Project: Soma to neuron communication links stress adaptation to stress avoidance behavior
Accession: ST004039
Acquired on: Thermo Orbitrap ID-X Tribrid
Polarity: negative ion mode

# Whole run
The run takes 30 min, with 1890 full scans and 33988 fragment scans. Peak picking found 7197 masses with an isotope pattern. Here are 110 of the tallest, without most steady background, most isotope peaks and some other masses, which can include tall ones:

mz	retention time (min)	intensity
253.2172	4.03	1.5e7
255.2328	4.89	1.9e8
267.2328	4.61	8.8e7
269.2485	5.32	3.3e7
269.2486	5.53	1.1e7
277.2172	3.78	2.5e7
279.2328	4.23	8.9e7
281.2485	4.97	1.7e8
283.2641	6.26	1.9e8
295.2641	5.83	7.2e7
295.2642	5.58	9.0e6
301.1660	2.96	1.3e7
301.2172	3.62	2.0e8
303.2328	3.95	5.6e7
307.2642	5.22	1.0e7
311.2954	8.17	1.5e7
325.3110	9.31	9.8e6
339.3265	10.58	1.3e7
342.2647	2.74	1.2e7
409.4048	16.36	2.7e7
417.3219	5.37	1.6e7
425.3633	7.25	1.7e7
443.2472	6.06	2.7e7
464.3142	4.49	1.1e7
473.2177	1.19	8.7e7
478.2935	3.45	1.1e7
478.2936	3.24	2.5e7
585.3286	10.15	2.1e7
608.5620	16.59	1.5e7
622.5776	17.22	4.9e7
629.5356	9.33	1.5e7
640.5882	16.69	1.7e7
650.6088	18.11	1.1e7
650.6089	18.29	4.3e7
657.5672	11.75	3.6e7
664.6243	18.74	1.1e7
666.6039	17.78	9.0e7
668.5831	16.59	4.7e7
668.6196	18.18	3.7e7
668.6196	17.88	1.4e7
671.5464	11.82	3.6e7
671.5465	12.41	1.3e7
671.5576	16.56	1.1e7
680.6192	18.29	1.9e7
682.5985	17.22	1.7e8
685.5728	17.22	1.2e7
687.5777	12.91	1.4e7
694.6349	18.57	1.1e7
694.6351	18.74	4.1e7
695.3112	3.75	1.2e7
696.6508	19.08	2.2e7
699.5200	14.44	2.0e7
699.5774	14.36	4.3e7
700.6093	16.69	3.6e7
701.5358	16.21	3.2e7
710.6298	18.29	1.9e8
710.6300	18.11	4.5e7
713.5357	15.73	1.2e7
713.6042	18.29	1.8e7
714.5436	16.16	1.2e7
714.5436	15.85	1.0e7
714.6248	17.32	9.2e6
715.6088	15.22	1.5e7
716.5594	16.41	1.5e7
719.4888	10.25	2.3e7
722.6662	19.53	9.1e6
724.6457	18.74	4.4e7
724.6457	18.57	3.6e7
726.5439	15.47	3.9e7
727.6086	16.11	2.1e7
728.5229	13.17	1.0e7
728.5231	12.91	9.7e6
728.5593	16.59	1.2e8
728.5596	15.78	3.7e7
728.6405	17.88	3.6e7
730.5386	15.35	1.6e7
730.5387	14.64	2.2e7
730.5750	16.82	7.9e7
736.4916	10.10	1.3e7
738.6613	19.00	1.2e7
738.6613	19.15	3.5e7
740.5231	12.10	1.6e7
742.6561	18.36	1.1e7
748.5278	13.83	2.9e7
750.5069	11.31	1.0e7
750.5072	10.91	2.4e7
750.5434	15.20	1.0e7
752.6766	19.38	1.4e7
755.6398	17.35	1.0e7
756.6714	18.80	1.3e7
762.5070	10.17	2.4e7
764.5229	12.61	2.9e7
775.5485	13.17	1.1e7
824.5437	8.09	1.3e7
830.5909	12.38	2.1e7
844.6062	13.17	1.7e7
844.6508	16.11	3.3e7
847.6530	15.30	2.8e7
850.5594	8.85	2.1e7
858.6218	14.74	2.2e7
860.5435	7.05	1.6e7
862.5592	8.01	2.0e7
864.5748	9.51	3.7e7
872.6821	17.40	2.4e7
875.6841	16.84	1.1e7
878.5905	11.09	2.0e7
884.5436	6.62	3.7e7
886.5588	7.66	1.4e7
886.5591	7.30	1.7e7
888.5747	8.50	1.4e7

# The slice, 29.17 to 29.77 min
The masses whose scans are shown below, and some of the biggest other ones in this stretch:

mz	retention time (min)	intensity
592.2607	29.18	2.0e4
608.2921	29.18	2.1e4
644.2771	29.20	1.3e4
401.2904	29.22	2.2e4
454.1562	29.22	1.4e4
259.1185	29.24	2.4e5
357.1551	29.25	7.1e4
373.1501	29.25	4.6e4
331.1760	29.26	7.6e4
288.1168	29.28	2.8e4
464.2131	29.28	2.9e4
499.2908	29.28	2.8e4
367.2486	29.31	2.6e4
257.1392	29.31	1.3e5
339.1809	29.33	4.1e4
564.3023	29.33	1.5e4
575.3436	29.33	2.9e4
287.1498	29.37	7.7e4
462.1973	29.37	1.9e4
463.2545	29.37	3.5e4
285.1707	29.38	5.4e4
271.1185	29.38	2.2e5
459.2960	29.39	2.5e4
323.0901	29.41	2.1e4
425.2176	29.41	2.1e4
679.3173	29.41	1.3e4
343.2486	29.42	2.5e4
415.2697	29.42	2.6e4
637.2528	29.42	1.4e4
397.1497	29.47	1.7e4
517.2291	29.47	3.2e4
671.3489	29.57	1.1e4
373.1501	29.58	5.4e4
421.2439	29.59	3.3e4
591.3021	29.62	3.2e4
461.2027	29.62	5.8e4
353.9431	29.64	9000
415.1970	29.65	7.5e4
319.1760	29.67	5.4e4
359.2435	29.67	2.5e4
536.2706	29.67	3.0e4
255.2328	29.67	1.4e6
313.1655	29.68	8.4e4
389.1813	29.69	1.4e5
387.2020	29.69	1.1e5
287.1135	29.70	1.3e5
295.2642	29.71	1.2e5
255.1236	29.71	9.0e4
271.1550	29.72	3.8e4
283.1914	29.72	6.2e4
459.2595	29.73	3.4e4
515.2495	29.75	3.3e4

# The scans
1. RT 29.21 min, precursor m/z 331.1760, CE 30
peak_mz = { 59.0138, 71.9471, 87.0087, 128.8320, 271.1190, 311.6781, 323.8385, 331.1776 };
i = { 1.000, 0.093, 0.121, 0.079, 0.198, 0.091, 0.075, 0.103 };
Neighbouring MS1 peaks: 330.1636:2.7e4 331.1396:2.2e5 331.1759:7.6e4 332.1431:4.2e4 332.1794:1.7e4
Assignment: The ion is C16H27O7-.
Peak formulas, by exact mass:
  59.0138 C2H3O2-
  87.0087 C3H3O3-
  271.1190 C13H19O6-
  331.1776 C16H27O7- (precursor)

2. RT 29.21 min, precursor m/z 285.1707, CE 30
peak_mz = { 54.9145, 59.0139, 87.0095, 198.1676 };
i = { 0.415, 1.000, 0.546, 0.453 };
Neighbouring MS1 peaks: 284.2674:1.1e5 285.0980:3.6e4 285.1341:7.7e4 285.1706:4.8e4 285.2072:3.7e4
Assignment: The ion is C15H25O5-.
Peak formulas, by exact mass:
  59.0139 C2H3O2-
  87.0095 C3H3O3-

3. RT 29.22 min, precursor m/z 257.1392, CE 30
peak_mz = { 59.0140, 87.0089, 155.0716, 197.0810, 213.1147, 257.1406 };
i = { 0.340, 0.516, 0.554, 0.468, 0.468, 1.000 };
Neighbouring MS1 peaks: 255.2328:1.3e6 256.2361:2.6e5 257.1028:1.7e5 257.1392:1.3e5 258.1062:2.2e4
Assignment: The ion is C13H21O5-.
Peak formulas, by exact mass:
  59.0140 C2H3O2-
  87.0089 C3H3O3-
  155.0716 C8H11O3-
  197.0810 C10H13O4-
  257.1406 C13H21O5- (precursor)

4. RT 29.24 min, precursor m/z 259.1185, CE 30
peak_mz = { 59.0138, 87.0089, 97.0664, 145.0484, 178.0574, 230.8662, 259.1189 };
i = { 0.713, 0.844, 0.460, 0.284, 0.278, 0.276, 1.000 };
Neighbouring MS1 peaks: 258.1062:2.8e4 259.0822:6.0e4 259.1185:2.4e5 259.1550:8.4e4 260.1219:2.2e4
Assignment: The ion is C12H19O6-.
Peak formulas, by exact mass:
  59.0138 C2H3O2-
  87.0089 C3H3O3-
  97.0664 C6H9O-
  259.1189 C12H19O6- (precursor)

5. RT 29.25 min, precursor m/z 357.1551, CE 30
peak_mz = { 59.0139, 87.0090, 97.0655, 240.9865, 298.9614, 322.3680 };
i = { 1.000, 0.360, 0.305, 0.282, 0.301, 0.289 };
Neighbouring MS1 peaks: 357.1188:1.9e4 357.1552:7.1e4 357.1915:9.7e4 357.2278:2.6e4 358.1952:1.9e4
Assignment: The ion is C17H25O8-.
Peak formulas, by exact mass:
  59.0139 C2H3O2-
  87.0090 C3H3O3-
  97.0655 C6H9O-

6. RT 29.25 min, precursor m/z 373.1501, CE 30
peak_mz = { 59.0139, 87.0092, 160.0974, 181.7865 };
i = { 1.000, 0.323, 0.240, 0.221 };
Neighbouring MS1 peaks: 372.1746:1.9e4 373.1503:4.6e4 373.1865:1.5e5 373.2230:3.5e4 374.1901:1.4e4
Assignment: The ion is C17H25O9-.
Peak formulas, by exact mass:
  59.0139 C2H3O2-
  87.0092 C3H3O3-

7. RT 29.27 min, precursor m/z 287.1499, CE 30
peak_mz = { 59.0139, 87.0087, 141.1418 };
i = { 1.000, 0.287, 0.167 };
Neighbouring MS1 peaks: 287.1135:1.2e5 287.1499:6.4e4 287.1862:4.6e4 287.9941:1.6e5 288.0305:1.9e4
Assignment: The ion is C14H23O6-.
Peak formulas, by exact mass:
  59.0139 C2H3O2-
  87.0087 C3H3O3-

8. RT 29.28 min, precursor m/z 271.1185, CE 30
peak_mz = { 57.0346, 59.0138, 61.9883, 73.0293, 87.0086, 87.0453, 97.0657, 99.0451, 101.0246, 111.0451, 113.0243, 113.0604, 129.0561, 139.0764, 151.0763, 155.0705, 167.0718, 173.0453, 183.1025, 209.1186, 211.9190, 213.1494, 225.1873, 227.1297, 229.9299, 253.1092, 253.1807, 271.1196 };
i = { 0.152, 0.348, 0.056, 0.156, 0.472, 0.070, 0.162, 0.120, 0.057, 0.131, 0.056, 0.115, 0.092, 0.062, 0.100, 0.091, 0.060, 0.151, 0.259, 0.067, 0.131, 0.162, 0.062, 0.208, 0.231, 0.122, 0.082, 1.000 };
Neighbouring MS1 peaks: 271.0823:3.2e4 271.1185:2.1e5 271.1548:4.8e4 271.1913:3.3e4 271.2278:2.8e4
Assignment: The ion is C13H19O6-.
Peak formulas, by exact mass:
  57.0346 C3H5O-
  59.0138 C2H3O2-
  73.0293 C3H5O2-
  87.0086 C3H3O3-
  87.0453 C4H7O2-
  97.0657 C6H9O-
  99.0451 C5H7O2-
  101.0246 C4H5O3-
  111.0451 C6H7O2-
  113.0243 C5H5O3-
  113.0604 C6H9O2-
  129.0561 C6H9O3-
  139.0764 C8H11O2-
  151.0763 C9H11O2-
  155.0705 C8H11O3-
  167.0718 C9H11O3-
  173.0453 C7H9O5-
  183.1025 C10H15O3-
  209.1186 C12H17O3-
  227.1297 C12H19O4-
  271.1196 C13H19O6- (precursor)

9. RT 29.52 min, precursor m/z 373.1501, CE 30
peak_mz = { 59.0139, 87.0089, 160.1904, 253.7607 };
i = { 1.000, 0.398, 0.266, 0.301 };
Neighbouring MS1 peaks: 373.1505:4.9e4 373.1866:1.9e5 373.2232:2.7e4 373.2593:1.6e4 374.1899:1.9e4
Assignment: The ion is C17H25O9-.
Peak formulas, by exact mass:
  59.0139 C2H3O2-
  87.0089 C3H3O3-

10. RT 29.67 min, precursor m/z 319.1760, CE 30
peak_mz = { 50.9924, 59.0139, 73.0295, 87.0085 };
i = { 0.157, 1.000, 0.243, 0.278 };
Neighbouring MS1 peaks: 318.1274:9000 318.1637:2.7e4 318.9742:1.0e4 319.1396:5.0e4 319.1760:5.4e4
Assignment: The ion is C15H27O7-. This scan alone may not settle the call. The spectrum may be mixed.
Peak formulas, by exact mass:
  59.0139 C2H3O2-
  73.0295 C3H5O2-
  87.0085 C3H3O3-

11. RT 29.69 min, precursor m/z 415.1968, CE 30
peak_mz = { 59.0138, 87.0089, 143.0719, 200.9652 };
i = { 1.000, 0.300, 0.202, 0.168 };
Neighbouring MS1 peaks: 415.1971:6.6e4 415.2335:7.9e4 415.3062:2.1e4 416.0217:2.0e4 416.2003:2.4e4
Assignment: Ion formula probably C20H31O9-. The spectrum may be mixed.
Peak formulas, by exact mass:
  59.0138 C2H3O2-
  87.0089 C3H3O3-
  143.0719 C7H11O3-

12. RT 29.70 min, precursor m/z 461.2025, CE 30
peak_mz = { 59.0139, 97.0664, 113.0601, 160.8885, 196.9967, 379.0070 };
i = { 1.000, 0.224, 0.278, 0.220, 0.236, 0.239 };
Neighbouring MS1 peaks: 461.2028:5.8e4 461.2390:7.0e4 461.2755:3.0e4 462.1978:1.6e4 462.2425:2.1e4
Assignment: Ion formula probably C21H33O11-. The spectrum may be mixed.
Peak formulas, by exact mass:
  59.0139 C2H3O2-
  97.0664 C6H9O-
  113.0601 C6H9O2-

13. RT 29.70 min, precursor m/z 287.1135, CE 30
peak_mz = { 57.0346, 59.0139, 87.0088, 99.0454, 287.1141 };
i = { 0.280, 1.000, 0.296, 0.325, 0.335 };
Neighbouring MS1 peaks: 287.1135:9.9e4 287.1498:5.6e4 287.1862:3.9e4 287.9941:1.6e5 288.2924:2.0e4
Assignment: Ion formula probably C13H19O7-. The spectrum may be mixed.
Peak formulas, by exact mass:
  57.0346 C3H5O-
  59.0139 C2H3O2-
  87.0088 C3H3O3-
  99.0454 C5H7O2-
  287.1141 C13H19O7- (precursor)

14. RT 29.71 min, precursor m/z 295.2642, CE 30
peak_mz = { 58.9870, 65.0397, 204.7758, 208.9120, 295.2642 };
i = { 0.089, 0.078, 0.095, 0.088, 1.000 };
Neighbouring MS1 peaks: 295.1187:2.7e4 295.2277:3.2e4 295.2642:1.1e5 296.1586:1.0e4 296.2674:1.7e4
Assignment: Ion formula probably C19H35O2-. This scan alone may not settle the call.

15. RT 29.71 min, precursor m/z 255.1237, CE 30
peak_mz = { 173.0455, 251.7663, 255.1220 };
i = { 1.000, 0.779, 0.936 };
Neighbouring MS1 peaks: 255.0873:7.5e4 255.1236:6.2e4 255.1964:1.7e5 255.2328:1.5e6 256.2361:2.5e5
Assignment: The ion is C13H19O5-. This scan alone may not settle the call. The spectrum may be mixed.
Peak formulas, by exact mass:
  173.0455 C7H9O5-
  255.1220 C13H19O5- (precursor)

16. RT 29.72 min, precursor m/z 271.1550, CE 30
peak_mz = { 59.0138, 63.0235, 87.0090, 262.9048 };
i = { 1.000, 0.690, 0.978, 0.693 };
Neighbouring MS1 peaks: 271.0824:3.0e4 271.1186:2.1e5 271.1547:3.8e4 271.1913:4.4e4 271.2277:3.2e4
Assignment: Ion formula probably C14H23O5-. The spectrum may be mixed.
Peak formulas, by exact mass:
  59.0138 C2H3O2-
  63.0235 C5H3-
  87.0090 C3H3O3-

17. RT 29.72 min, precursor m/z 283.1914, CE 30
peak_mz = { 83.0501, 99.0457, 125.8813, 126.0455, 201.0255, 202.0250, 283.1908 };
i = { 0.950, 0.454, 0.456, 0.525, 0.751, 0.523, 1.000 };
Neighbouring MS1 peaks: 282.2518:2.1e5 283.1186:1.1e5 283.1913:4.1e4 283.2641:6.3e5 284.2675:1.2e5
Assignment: Ion formula probably C16H27O4-. This scan alone may not settle the call. The spectrum may be mixed.

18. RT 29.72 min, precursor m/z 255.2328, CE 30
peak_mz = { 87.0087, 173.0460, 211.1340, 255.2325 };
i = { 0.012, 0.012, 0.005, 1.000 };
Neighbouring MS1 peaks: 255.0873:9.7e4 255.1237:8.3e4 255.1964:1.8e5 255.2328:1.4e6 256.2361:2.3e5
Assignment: Ion formula probably C16H31O2-. This scan alone may not settle the call.

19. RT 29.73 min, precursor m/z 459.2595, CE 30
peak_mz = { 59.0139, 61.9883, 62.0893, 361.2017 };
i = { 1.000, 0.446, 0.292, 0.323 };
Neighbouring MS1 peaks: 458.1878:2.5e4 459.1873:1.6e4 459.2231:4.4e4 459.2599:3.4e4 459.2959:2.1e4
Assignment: Ion formula probably C23H39O9-. The spectrum may be mixed.
Peak formulas, by exact mass:
  59.0139 C2H3O2-
  361.2017 C21H29O5-

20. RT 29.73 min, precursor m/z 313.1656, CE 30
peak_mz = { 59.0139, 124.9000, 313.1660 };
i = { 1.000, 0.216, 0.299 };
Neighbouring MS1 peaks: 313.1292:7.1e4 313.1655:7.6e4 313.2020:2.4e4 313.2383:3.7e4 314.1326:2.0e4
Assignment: Ion formula probably C16H25O6-. This scan alone may not settle the call. The spectrum may be mixed.
Peak formulas, by exact mass:
  59.0139 C2H3O2-
  313.1660 C16H25O6- (precursor)

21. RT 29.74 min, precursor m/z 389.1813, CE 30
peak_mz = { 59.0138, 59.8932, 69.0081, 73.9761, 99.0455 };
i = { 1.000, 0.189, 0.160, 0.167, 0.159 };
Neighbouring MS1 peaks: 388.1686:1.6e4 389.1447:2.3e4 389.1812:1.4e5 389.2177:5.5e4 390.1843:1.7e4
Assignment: Ion formula probably C18H29O9-.
Peak formulas, by exact mass:
  59.0138 C2H3O2-
  99.0455 C5H7O2-

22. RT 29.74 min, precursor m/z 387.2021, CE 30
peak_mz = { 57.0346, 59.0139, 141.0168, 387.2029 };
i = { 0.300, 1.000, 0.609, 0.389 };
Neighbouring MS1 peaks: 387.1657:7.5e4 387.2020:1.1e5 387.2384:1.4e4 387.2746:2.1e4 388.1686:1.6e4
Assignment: Ion formula probably C19H31O8-. This scan alone may not settle the call. The spectrum may be mixed.
Peak formulas, by exact mass:
  57.0346 C3H5O-
  59.0139 C2H3O2-
  387.2029 C19H31O8- (precursor)

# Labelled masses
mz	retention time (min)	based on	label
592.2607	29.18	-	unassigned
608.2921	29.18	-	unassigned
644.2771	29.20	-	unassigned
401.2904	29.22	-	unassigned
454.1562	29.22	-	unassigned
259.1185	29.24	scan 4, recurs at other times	C12H19O6- (perhaps background, or a peak's tail)
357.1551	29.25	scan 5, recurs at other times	C17H25O8- (perhaps background, or a peak's tail)
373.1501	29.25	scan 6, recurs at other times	C17H25O9- (perhaps background, or a peak's tail)
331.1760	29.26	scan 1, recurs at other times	C16H27O7- (perhaps background, or a peak's tail)
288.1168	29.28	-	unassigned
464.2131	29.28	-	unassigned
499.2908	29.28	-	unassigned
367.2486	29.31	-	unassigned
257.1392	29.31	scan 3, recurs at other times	C13H21O5- (perhaps background, or a peak's tail)
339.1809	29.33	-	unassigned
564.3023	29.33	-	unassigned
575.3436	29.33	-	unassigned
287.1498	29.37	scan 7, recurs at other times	C14H23O6- (perhaps background, or a peak's tail)
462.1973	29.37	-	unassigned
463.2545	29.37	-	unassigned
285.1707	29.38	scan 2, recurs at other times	C15H25O5- (perhaps background, or a peak's tail)
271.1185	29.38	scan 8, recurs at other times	C13H19O6- (perhaps background, or a peak's tail)
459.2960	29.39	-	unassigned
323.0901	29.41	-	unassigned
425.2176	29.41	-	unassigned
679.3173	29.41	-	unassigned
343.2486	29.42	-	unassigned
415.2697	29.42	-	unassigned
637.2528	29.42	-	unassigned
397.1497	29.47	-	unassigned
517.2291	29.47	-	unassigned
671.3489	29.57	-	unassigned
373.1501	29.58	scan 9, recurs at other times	C17H25O9- (perhaps background, or a peak's tail)
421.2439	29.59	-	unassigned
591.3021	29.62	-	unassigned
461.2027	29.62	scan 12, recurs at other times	tentatively C21H33O11- (the spectrum may be mixed) (perhaps background, or a peak's tail)
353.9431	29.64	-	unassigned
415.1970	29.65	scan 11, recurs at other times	tentatively C20H31O9- (the spectrum may be mixed) (perhaps background, or a peak's tail)
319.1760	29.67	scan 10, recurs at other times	probably C15H27O7- (the spectrum may be mixed) (perhaps background, or a peak's tail)
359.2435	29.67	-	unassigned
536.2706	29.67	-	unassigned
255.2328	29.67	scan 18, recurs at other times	tentatively C16H31O2- (perhaps background, or a peak's tail)
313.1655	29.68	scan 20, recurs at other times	tentatively C16H25O6- (the spectrum may be mixed) (perhaps background, or a peak's tail)
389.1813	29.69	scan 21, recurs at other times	tentatively C18H29O9- (perhaps background, or a peak's tail)
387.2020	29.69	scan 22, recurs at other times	tentatively C19H31O8- (the spectrum may be mixed) (perhaps background, or a peak's tail)
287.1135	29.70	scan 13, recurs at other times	tentatively C13H19O7- (the spectrum may be mixed) (perhaps background, or a peak's tail)
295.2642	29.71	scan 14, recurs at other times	tentatively C19H35O2- (perhaps background, or a peak's tail)
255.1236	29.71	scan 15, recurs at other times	probably C13H19O5- (the spectrum may be mixed) (perhaps background, or a peak's tail)
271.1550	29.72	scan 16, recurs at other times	tentatively C14H23O5- (the spectrum may be mixed) (perhaps background, or a peak's tail)
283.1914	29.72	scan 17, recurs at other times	tentatively C16H27O4- (the spectrum may be mixed) (perhaps background, or a peak's tail)
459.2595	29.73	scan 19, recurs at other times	tentatively C23H39O9- (the spectrum may be mixed) (perhaps background, or a peak's tail)
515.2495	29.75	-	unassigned